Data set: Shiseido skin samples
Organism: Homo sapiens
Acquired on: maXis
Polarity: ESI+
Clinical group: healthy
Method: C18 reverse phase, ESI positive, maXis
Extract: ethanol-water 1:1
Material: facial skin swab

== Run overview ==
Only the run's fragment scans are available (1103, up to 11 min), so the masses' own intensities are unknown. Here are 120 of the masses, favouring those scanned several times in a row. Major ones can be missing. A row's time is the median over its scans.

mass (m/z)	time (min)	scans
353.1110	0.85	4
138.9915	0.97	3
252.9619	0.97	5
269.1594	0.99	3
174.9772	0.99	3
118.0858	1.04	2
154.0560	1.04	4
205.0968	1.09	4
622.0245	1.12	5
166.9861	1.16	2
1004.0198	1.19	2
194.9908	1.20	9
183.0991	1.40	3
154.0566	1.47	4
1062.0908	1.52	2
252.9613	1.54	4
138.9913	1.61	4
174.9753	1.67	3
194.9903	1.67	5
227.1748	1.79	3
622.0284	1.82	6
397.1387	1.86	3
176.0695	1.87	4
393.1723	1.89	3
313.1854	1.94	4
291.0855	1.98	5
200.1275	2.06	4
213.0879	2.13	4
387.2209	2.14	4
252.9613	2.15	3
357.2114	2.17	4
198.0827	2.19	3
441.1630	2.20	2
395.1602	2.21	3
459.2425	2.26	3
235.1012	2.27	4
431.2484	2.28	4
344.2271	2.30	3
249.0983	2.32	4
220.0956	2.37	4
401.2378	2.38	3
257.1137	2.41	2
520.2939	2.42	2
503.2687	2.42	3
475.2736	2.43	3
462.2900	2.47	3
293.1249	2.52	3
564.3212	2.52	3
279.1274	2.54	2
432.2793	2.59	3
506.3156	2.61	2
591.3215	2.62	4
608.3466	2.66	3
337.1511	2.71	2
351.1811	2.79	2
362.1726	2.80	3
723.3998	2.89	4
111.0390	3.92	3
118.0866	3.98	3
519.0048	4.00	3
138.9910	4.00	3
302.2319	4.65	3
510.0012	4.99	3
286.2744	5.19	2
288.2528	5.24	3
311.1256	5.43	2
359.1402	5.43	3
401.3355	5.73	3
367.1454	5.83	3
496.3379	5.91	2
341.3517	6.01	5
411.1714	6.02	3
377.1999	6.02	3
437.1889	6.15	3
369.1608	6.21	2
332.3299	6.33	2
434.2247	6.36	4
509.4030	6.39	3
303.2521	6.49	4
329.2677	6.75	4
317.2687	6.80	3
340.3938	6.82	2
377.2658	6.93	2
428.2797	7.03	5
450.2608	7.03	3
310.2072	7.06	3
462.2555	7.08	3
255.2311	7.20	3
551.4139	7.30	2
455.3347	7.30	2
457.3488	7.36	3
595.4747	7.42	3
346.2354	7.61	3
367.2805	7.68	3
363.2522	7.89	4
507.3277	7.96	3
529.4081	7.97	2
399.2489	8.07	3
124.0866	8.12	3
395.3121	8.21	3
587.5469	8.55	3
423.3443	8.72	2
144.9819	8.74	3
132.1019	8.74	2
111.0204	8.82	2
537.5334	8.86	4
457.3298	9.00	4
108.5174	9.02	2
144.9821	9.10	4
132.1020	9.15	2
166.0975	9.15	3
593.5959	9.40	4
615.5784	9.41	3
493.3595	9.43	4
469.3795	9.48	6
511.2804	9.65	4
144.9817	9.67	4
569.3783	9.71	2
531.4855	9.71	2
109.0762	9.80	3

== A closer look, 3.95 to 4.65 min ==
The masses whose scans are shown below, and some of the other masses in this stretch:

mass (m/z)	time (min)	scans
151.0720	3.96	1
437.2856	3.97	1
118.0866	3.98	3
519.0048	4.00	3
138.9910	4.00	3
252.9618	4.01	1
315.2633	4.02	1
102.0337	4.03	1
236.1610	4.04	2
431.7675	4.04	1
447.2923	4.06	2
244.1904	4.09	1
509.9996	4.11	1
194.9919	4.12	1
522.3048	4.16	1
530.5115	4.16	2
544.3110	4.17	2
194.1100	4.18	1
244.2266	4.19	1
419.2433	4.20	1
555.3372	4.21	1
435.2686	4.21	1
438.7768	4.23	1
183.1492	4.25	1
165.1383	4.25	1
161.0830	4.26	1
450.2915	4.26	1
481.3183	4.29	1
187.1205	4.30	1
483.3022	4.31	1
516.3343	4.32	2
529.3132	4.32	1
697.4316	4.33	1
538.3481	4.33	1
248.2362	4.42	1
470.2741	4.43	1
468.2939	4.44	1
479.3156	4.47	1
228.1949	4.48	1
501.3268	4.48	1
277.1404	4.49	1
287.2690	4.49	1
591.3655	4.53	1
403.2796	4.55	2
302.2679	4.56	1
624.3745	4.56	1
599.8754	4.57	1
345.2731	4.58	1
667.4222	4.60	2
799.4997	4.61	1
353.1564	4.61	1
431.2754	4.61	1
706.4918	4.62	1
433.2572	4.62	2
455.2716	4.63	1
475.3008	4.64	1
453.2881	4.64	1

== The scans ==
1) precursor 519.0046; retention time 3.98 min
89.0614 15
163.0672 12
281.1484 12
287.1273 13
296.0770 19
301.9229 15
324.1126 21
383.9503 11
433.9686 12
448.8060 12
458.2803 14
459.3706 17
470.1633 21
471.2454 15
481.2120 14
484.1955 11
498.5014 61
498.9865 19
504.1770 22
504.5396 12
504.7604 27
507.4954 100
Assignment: Fragments with one fitting formula: 89.0614 C4H9O2+.

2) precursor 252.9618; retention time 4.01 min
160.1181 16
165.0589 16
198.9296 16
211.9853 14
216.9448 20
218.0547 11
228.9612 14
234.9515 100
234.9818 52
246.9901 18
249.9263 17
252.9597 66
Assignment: Likely inorganic or metal-containing ion. This scan alone may not settle the call.

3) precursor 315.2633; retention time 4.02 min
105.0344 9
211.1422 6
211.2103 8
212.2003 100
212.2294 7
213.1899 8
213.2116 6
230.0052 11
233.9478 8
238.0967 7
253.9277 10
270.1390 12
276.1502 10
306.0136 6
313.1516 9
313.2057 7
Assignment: Composition C17H35N2O3+; not identified further. This scan alone may not settle the call.
Candidates for C17H34N2O3 [M+H]+, with the chance of each:
2-[3-(decanoylamino)propyl-dimethylazaniumyl]acetate, CCCCCCCCCC(=O)NCCC[N+](C)(C)CC(=O)[O-] 48%
none of these 52%
Annotated peaks:
m/z 212.2003 C13H26NO+
m/z 105.0344 C7H5O+

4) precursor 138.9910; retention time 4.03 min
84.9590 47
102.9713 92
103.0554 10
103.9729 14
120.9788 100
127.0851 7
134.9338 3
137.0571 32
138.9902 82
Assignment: Likely calcium adduct ion: CaCH7O5+.

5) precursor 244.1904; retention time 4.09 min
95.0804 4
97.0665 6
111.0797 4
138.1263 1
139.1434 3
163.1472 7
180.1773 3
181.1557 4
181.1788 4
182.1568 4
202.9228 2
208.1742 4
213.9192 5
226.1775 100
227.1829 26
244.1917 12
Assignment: Best ion formula, uncertain: C13H26NO3+. This scan alone may not settle the call.

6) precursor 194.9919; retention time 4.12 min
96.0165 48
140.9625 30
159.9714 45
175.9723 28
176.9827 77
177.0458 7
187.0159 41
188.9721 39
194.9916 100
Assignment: Composition C6H4NaO6+; not identified further. This scan alone may not settle the call.

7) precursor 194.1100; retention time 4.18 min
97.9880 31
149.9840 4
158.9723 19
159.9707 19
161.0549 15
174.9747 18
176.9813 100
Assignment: Likely inorganic or metal-containing ion. This scan alone may not settle the call.

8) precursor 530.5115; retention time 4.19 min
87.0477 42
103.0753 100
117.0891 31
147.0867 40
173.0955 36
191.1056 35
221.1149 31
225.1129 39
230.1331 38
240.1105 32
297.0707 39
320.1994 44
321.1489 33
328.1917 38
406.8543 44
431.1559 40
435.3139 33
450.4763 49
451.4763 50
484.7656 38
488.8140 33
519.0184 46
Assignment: Tentative formulas, best first: C32H68NO4+ 0.10.

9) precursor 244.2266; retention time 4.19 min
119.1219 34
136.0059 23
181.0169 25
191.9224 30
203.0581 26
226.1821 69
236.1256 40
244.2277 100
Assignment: Best ion formula, uncertain: C14H30NO2+. This scan alone may not settle the call. Some main peaks are unassigned, so the spectrum may be mixed.

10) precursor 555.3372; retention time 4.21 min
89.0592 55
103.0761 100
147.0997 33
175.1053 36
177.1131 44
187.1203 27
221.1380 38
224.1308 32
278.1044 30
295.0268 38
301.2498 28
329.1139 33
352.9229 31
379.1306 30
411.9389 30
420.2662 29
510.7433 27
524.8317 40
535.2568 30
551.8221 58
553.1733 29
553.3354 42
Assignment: Fragments with one fitting formula: 89.0592 C4H9O2+. Often a marker: 89.0592 (polyethylene glycol unit); isomers are possible.

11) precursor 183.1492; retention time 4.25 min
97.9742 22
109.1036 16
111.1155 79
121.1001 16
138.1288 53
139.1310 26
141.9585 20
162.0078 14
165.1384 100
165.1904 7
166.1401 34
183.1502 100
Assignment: Best ion formula, uncertain: C10H19N2O+.
Annotated peaks:
m/z 183.1502 C10H19N2O+ precursor
m/z 165.1384 C10H17N2+
m/z 138.1288 C9H16N+
m/z 121.1001 C9H13+
m/z 111.1155 C8H15+

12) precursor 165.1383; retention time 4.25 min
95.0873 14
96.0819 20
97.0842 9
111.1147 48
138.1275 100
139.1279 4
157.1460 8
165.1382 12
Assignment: Likely formula C10H16N2 ([M+H]+, ion C10H17N2+).
Candidates for C10H16N2 [M+H]+, with the chance of each:
2,5-diisocyano-2,4-dimethylhexane, [C-]#[N+]C(C)C(C)CC(C)(C)[N+]#[C-] 8%
2,5-diisocyano-2,5-dimethylhexane, [C-]#[N+]C(C)(C)CCC(C)(C)[N+]#[C-] 5%
none of these 87%
Annotated peaks:
m/z 165.1382 C10H17N2+ precursor
m/z 138.1275 C9H16N+
m/z 96.0819 C6H10N+
m/z 95.0873 C7H11+

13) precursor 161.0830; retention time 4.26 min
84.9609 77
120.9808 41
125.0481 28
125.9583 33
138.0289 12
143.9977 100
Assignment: Best ion formula, uncertain: C8H9N4+. Some main peaks are unassigned, so the spectrum may be mixed.

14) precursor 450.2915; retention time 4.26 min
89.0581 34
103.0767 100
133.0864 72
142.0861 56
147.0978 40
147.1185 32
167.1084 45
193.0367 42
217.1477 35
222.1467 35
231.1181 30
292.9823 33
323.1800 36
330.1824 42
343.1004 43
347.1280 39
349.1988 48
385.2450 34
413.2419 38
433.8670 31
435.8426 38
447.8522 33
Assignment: Fragments with one fitting formula: 89.0581 C4H9O2+. Often a marker: 89.0581 (polyethylene glycol unit); isomers are possible.

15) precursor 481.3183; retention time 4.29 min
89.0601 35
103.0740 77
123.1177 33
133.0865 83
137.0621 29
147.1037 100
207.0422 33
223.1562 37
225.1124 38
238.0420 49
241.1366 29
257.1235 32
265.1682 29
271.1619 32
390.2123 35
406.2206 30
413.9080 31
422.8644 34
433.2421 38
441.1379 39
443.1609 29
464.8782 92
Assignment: Fragments with one fitting formula: 123.1177 C9H15+, 89.0601 C4H9O2+. Often a marker: 89.0601 (polyethylene glycol unit); isomers are possible.

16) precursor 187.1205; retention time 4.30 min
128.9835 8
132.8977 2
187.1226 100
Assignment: Elutes with scan 12, and together they fit one molecule, C10H16N2, as [M+H]+ there and [M+Na]+ here. That would make the ion C10H16N2Na+.

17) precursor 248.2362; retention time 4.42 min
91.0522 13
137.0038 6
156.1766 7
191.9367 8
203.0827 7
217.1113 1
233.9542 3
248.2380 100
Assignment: Composition C17H30N+; not identified further. This scan alone may not settle the call.

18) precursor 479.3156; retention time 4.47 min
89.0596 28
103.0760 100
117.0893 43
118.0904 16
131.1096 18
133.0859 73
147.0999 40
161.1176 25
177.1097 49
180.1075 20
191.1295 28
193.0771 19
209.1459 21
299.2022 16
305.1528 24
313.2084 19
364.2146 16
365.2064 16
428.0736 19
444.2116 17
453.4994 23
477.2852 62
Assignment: Fragments with one fitting formula: 89.0596 C4H9O2+. Often a marker: 89.0596 (polyethylene glycol unit); isomers are possible.

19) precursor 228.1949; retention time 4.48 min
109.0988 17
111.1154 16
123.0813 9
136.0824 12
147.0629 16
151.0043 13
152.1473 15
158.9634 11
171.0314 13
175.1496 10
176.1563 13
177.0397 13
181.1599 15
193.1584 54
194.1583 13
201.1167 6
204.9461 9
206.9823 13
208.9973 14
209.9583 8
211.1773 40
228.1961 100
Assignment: Best ion formula, uncertain: C13H26NO2+.

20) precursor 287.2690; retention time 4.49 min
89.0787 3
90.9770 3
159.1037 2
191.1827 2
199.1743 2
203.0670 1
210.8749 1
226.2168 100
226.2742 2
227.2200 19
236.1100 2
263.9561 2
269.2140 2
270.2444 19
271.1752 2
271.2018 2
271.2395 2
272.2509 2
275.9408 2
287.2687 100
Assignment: Likely formula C16H34N2O2 ([M+H]+, ion C16H35N2O2+). This scan alone may not settle the call.
Candidates for C16H34N2O2 [M+H]+, with the chance of each:
N-[2-(2-hydroxyethylamino)ethyl]dodecanamide, CCCCCCCCCCCC(=O)NCCNCCO 35%
none of these 65%
Annotated peaks:
m/z 287.2687 C16H35N2O2+ precursor
m/z 270.2444 C16H32NO2+
m/z 226.2168 C14H28NO+

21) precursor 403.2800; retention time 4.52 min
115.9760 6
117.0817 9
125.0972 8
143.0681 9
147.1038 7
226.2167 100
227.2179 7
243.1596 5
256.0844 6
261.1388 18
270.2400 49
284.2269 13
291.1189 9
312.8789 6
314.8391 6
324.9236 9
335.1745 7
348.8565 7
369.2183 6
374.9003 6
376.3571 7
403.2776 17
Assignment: Likely formula C20H38N2O6 ([M+H]+, ion C20H39N2O6+). This scan alone may not settle the call.
Candidates for C20H38N2O6 [M+H]+, with the chance of each:
CCCCCCCCCCCC(=O)N(CCO)CCN(CC(=O)O)CC(=O)O 23%
CCCCCCCCCCCC(=O)NCCN(CCOCC(=O)O)CC(=O)O 6%
none of these 71%
Annotated peaks:
m/z 403.2776 C20H39N2O6+ precursor
m/z 270.2400 C16H32NO2+
m/z 243.1596 C13H23O4+
m/z 226.2167 C14H28NO+
m/z 125.0972 C8H13O+

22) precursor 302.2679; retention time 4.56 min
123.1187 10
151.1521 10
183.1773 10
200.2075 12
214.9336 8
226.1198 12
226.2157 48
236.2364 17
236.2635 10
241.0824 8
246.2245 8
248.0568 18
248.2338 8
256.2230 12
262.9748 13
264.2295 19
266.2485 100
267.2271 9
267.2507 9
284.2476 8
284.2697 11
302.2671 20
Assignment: Likely formula C17H35NO3 ([M+H]+, ion C17H36NO3+). This scan alone may not settle the call.
Annotated peaks:
m/z 302.2671 C17H36NO3+ precursor
m/z 266.2485 C17H32NO+
m/z 236.2364 C16H30N+
m/z 226.2157 C14H28NO+
m/z 123.1187 C9H15+

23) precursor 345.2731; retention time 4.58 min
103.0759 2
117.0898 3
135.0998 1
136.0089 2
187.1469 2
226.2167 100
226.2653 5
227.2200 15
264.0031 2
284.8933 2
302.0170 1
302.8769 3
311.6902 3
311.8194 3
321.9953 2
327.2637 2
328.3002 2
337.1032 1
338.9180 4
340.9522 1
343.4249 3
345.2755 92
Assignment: Likely formula C18H36N2O4 ([M+H]+, ion C18H37N2O4+). This scan alone may not settle the call.
Candidates for C18H36N2O4 [M+H]+, with the chance of each:
CCCCCCCCCCCC(=O)NCCN(CCO)CC(=O)O 35%
CCCCCCCCCCCC(=O)N(CCO)CCNCC(=O)O 3%
none of these 62%
Annotated peaks:
m/z 345.2755 C18H37N2O4+ precursor
m/z 226.2167 C14H28NO+

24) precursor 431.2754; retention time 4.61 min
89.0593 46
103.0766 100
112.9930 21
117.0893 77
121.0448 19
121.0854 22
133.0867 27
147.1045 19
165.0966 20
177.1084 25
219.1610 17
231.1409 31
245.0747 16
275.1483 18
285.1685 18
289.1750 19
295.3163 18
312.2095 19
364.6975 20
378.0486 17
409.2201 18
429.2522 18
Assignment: Fragments with one fitting formula: 121.0854 C5H13O3+, 89.0593 C4H9O2+. Often a marker: 89.0593 (polyethylene glycol unit); isomers are possible.

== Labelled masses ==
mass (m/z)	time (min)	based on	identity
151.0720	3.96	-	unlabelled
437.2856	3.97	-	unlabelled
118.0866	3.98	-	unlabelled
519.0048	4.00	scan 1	unlabelled
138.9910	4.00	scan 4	probably a calcium adduct ion
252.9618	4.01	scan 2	probably an inorganic or metal-containing ion
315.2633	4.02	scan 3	probably C17H35N2O3+
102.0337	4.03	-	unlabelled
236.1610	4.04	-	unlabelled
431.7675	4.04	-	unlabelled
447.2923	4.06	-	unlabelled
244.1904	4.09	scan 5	tentatively C13H26NO3+
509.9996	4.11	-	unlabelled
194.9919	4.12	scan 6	probably C6H4NaO6+
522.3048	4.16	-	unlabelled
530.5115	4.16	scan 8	unlabelled
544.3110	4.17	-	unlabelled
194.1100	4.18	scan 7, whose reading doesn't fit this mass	unlabelled
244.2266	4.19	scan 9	tentatively C14H30NO2+ (the spectrum may be mixed)
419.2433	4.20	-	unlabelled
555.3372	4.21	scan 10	unlabelled
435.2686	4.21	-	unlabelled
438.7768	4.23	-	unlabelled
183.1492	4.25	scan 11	tentatively C10H19N2O+
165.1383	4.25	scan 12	probably C10H16N2 [M+H]+
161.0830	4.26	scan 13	tentatively C8H9N4+ (the spectrum may be mixed)
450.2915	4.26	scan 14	unlabelled
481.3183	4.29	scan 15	unlabelled
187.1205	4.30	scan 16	tentatively C10H16N2Na+
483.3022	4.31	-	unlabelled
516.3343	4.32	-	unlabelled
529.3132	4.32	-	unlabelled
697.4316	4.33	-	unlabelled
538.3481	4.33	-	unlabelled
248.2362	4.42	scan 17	probably C17H30N+
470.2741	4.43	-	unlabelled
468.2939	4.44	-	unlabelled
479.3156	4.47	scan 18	unlabelled
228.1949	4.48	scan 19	tentatively C13H26NO2+
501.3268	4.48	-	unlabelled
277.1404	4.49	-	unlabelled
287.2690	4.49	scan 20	probably C16H34N2O2 [M+H]+
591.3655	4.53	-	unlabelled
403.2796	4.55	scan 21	probably C20H38N2O6 [M+H]+
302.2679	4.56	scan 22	probably C17H35NO3 [M+H]+
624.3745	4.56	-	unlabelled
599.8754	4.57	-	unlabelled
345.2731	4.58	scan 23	probably C18H36N2O4 [M+H]+
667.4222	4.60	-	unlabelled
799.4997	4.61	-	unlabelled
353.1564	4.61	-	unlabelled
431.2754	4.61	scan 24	unlabelled
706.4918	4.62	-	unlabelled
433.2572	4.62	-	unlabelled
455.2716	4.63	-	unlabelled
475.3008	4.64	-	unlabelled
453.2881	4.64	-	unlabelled